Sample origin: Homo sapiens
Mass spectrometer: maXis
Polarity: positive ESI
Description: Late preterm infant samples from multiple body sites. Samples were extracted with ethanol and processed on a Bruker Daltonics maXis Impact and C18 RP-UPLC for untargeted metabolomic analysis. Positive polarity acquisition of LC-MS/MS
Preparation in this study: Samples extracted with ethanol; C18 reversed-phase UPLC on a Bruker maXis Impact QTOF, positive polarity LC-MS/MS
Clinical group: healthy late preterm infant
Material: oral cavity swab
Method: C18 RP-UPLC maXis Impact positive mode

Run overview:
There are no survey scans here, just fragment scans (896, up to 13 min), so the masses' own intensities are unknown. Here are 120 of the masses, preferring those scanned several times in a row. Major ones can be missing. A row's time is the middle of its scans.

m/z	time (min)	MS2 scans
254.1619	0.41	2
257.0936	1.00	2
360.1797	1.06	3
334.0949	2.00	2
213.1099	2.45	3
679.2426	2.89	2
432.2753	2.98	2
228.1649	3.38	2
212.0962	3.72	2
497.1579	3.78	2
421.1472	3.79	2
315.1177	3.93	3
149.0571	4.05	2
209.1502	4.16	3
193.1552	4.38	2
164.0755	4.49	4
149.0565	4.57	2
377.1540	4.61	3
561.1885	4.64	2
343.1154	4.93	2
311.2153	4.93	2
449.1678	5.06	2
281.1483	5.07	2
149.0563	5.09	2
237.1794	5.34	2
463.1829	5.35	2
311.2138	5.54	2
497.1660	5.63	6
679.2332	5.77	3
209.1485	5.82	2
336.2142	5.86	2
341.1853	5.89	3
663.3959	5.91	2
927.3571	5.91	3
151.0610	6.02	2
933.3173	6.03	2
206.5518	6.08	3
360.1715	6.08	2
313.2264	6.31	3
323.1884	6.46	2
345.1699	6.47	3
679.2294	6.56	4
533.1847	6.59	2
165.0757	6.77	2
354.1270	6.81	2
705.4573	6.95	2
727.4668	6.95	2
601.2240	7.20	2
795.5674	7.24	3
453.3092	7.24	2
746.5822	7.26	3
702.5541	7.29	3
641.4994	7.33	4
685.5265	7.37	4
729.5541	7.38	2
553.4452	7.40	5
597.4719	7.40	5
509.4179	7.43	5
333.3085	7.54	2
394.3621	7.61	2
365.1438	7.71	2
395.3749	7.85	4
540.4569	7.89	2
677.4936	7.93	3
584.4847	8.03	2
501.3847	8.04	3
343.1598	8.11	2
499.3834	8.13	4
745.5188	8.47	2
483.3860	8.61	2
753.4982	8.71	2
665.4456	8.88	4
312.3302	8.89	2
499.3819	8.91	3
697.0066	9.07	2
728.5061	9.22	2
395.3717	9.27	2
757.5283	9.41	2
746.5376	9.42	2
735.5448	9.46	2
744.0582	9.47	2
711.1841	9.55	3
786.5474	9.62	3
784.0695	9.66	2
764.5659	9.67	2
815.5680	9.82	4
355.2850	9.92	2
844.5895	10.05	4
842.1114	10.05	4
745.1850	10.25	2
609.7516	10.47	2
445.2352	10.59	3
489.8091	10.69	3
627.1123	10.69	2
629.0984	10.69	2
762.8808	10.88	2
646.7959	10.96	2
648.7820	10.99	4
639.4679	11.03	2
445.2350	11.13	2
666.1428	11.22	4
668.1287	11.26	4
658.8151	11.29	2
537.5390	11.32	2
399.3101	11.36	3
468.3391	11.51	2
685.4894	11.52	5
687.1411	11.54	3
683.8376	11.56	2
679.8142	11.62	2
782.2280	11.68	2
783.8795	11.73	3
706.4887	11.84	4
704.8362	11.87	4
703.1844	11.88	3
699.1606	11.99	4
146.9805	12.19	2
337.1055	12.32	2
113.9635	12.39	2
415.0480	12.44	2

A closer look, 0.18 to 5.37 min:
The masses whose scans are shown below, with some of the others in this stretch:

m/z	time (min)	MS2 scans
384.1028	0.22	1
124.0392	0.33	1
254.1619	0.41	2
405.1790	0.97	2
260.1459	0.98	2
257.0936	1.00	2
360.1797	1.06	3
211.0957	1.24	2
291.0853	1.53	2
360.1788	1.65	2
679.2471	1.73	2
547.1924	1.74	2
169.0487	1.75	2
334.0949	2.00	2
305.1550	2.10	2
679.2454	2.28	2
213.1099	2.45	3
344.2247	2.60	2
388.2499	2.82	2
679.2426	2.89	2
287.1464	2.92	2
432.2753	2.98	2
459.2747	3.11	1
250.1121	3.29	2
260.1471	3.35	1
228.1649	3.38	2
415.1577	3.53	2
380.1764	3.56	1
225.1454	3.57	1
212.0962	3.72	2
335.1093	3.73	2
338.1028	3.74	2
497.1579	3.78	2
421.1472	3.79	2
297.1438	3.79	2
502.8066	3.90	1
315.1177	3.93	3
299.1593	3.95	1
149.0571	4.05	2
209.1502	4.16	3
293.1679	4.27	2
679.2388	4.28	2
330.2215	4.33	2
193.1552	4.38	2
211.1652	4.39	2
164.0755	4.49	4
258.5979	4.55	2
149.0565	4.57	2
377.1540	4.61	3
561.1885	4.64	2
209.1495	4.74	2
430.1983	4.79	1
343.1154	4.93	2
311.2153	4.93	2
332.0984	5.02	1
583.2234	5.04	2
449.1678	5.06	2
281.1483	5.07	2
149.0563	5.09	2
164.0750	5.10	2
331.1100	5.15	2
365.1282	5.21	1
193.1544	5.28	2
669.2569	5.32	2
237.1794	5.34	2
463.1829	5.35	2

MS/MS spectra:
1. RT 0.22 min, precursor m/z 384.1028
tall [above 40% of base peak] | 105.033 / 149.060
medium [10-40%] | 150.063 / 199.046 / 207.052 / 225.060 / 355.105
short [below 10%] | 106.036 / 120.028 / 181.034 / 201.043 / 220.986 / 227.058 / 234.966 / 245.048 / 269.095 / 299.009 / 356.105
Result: Candidate ion formulas, none certain: C15H18N3O9+ 0.21. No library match.

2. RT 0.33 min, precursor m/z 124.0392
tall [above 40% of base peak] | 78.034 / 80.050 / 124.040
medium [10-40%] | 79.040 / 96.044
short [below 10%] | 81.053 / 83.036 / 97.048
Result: Losses from the precursor: CO to 96.044, CO2 to 80.050, CH2O2 to 78.034. [M+H]+ of C6H5NO2, probably nicotinic acid, O=C(O)c1cccnc1. Confidence 0.89.
Ranked candidates for C6H5NO2 [M+H]+: nicotinic acid, O=C(O)c1cccnc1 89%; something else 11%

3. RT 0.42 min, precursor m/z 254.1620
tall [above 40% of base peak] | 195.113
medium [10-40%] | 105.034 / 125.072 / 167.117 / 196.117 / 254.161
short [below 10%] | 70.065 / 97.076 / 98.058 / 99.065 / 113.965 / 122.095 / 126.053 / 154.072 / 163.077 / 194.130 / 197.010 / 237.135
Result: [M+H]+ of C11H19N5O2; a weak lead is Verpacamide A, NC(N)=NCCCC1NC(=O)C2CCCN2C1=O or something close to it. Confidence 0.66. Class: Carboxylic acids and derivatives.

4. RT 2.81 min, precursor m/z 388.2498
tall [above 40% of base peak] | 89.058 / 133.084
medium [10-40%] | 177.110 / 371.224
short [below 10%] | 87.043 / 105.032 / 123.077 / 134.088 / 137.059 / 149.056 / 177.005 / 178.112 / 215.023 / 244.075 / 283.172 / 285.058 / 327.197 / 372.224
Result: Losses from the precursor: NH3 to 371.224. The ion is C16H38NO9+. A better scan would help confirm this. Much of the strong signal is not assigned to this ion.

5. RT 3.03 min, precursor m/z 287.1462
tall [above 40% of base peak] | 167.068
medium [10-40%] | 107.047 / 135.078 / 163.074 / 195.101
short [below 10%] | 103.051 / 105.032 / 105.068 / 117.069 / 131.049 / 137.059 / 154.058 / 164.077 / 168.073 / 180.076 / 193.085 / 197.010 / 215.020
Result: Tentative composition C14H23O6+. A better scan would help confirm this. Much of the strong signal is not assigned to this ion.

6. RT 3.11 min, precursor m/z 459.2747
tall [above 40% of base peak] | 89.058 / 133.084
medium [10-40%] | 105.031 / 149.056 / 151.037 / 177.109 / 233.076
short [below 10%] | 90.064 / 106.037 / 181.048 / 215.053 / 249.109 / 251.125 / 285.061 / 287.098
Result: Tentative composition C20H43O11+. A better scan would help confirm this. Much of the strong signal is not assigned to this ion.

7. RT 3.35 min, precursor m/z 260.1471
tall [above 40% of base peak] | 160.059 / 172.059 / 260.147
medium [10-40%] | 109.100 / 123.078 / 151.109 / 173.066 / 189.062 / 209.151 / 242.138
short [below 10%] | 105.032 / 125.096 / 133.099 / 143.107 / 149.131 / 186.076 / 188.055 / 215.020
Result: Losses from the precursor: H2O to 242.138. Tentative composition C12H22NO5+. A better scan would help confirm this. Confidence 0.57.

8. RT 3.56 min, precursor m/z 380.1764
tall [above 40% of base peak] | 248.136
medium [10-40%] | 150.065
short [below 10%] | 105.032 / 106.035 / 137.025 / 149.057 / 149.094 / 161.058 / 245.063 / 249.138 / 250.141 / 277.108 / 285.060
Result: Losses from the precursor: C5H8O4 to 248.136. [M+H]+ of C18H25N3O6, probably CCCCCC(=O)Cc1cnc2ccn(C3OC(CO)C(O)C3O)c(=O)n12. Confidence 0.74.
Ranked candidates for C18H25N3O6 [M+H]+: CCCCCC(=O)Cc1cnc2ccn(C3OC(CO)C(O)C3O)c(=O)n12 74%; something else 26%

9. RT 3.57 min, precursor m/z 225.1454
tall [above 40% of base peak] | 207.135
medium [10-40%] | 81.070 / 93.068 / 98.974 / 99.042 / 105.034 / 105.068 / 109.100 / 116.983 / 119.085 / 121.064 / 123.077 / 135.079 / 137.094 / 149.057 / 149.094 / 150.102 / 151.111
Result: Losses from the precursor: H2O to 207.135. Candidate ion formulas, none certain: C8H21N2O5+ 0.14; C11H22NaO3+ 0.10. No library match.

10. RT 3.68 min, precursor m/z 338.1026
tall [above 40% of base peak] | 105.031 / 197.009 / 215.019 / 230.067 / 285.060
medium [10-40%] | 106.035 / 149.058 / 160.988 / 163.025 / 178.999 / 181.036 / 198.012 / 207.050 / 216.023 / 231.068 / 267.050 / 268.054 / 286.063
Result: Candidate ion formulas, none certain: C11H20N3O7S+ 0.12. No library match.

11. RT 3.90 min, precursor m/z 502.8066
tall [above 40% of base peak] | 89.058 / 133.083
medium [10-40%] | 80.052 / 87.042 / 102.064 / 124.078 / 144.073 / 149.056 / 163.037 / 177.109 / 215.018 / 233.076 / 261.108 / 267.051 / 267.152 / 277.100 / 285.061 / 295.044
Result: Fragments with one fitting formula: 124.078 C7H10NO+. No formula scored well. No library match.

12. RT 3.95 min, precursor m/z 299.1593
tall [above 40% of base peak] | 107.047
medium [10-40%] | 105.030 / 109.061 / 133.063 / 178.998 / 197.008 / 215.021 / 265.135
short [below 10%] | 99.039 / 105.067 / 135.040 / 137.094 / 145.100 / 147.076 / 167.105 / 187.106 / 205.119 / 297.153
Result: Candidate ion formulas, none certain: C14H23N2O5+ 0.18. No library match.

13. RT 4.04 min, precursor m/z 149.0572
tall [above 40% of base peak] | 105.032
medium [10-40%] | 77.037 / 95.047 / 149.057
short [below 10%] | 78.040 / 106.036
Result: Candidate ion formulas, none certain: C7H10NaO2+ 0.12. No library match.

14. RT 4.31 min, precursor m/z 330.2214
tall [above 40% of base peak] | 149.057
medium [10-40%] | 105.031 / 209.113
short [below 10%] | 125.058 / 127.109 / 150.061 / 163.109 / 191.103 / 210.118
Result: Candidate ion formulas, none certain: C16H32N3O2S+ 0.09. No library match.

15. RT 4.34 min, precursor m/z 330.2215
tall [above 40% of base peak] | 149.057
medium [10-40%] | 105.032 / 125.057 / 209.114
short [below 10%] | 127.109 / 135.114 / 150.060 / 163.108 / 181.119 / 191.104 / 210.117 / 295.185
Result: Candidate ion formulas, none certain: C16H32N3O2S+ 0.09. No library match.

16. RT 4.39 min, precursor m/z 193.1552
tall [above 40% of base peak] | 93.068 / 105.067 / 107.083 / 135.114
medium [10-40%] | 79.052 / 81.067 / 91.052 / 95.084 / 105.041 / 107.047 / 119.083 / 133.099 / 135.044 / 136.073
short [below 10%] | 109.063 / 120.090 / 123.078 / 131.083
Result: Candidate ion formulas, none certain: C8H21N2O3+ 0.77. Top candidate: [M+H]+ of C8H20N2O3. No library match.

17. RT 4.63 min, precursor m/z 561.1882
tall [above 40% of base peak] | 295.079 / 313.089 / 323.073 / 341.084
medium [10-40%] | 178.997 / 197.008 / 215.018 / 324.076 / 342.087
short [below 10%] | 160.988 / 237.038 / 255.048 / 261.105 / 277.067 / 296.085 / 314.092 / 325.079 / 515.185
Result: Candidate ion formulas, none certain: C30H29N2O9+ 0.26; C27H33N2O9S+ 0.09. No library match.

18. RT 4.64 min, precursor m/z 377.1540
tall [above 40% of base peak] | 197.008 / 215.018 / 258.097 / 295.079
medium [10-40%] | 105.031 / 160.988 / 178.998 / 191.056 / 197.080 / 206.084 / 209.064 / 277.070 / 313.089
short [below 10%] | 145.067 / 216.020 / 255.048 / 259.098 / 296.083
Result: Candidate ion formulas, none certain: C15H25N2O9+ 0.11. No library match.

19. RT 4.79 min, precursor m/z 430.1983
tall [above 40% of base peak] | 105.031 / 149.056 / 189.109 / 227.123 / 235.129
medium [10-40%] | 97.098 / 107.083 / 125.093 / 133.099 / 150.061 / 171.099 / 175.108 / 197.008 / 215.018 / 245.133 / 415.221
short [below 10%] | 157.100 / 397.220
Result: Candidate ion formulas, none certain: C22H28N3O6+ 0.21. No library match.

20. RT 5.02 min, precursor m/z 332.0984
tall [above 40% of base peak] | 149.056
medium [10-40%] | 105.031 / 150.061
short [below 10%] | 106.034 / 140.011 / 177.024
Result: No formula scored well. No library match.

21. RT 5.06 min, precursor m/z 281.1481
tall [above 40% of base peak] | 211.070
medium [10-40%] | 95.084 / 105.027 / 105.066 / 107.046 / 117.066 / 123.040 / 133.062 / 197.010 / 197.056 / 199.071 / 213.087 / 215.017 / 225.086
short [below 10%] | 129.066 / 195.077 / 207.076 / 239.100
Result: Losses from the precursor: C4H8 to 225.086, C5H8 to 213.087. Candidate ion formulas, none certain: C14H21N2O4+ 0.12. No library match.

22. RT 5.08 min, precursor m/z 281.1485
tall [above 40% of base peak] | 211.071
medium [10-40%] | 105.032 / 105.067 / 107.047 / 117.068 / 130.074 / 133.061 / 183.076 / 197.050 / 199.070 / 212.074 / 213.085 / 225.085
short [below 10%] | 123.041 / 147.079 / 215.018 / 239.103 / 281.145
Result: Losses from the precursor: C4H8 to 225.085, C5H8 to 213.085. Candidate ion formulas, none certain: C14H21N2O4+ 0.13. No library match.

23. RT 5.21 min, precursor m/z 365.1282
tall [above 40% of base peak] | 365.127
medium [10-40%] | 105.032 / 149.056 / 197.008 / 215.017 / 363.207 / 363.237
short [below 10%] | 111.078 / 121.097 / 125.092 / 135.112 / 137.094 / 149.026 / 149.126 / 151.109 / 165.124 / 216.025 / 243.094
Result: Candidate ion formulas, none certain: C16H21N4O4S+ 0.11. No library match.

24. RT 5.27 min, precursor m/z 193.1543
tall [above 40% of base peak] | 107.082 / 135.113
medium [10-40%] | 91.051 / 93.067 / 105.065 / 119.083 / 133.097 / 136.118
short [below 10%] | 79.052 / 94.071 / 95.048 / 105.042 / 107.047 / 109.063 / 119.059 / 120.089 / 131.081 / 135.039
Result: Candidate ion formulas, none certain: C8H21N2O3+ 0.76. Top candidate: [M+H]+ of C8H20N2O3. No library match.

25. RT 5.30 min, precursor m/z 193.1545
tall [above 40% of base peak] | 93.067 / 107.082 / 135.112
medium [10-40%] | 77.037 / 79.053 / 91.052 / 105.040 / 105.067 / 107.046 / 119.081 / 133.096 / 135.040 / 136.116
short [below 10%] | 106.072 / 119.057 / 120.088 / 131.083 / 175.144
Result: Fragments with one fitting formula: 133.096 C5H13N2O2+. Candidate ion formulas, none certain: C8H21N2O3+ 0.80. Top candidate: [M+H]+ of C8H20N2O3. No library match.

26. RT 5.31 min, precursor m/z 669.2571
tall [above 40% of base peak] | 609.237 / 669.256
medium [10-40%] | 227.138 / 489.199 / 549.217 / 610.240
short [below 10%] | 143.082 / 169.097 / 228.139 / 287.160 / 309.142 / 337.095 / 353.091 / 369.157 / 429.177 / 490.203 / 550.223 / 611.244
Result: Losses from the precursor: C2H4O2 to 609.237, C6H12O6 to 489.199. No formula scored well. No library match.

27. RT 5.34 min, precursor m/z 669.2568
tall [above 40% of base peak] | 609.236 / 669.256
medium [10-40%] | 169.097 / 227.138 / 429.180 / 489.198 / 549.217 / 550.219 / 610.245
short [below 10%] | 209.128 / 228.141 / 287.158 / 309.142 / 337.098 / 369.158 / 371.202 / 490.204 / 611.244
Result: Losses from the precursor: C2H4O2 to 609.236, C6H12O6 to 489.198. No formula scored well. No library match.

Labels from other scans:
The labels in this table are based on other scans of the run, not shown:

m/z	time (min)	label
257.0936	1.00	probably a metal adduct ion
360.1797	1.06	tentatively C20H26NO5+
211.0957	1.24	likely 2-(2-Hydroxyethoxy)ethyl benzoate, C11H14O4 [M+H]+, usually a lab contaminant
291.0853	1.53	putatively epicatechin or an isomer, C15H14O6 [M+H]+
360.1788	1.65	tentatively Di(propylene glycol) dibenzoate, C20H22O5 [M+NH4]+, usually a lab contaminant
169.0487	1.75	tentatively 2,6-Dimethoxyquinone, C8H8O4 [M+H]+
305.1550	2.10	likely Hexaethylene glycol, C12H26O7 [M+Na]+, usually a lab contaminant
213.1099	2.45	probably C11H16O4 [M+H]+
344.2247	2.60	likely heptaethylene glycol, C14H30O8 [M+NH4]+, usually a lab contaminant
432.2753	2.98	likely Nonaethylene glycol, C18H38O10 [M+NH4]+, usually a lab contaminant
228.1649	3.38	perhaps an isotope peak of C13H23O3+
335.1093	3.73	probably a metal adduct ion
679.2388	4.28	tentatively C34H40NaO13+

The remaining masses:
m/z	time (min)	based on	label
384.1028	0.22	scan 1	unknown
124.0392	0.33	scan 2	likely nicotinic acid, C6H5NO2 [M+H]+
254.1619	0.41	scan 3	tentatively Verpacamide A or an isomer, C11H19N5O2 [M+H]+
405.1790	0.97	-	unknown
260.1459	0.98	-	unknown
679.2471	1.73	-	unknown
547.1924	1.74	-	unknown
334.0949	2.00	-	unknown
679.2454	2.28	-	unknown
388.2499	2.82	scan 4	probably C16H38NO9+ (the spectrum may be mixed)
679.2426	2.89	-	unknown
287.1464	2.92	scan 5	tentatively C14H23O6+ (the spectrum may be mixed)
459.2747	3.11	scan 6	tentatively C20H43O11+ (the spectrum may be mixed)
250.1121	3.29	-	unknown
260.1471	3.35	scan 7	tentatively C12H22NO5+
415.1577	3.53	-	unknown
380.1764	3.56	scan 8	likely CCCCCC(=O)Cc1cnc2ccn(C3OC(CO)C(O)C3O)c(=O)n12, C18H25N3O6 [M+H]+
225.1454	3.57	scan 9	unknown
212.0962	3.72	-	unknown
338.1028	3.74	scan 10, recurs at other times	unknown (perhaps background, or a peak's tail)
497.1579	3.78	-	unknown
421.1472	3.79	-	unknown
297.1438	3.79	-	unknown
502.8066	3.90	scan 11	unknown
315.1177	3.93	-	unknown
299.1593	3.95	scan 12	unknown
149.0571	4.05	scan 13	unknown
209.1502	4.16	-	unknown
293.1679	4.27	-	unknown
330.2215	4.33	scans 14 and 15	unknown
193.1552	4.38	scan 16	unknown
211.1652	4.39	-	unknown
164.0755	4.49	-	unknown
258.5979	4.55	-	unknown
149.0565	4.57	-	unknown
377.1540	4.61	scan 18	unknown
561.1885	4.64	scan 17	unknown
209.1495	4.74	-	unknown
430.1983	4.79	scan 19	unknown
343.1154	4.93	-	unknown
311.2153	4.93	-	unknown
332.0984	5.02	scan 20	unknown
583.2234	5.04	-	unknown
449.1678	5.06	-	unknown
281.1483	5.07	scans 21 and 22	unknown
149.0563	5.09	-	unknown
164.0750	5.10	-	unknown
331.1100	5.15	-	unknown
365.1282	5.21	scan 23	unknown
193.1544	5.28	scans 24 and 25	unknown
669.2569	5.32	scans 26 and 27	unknown
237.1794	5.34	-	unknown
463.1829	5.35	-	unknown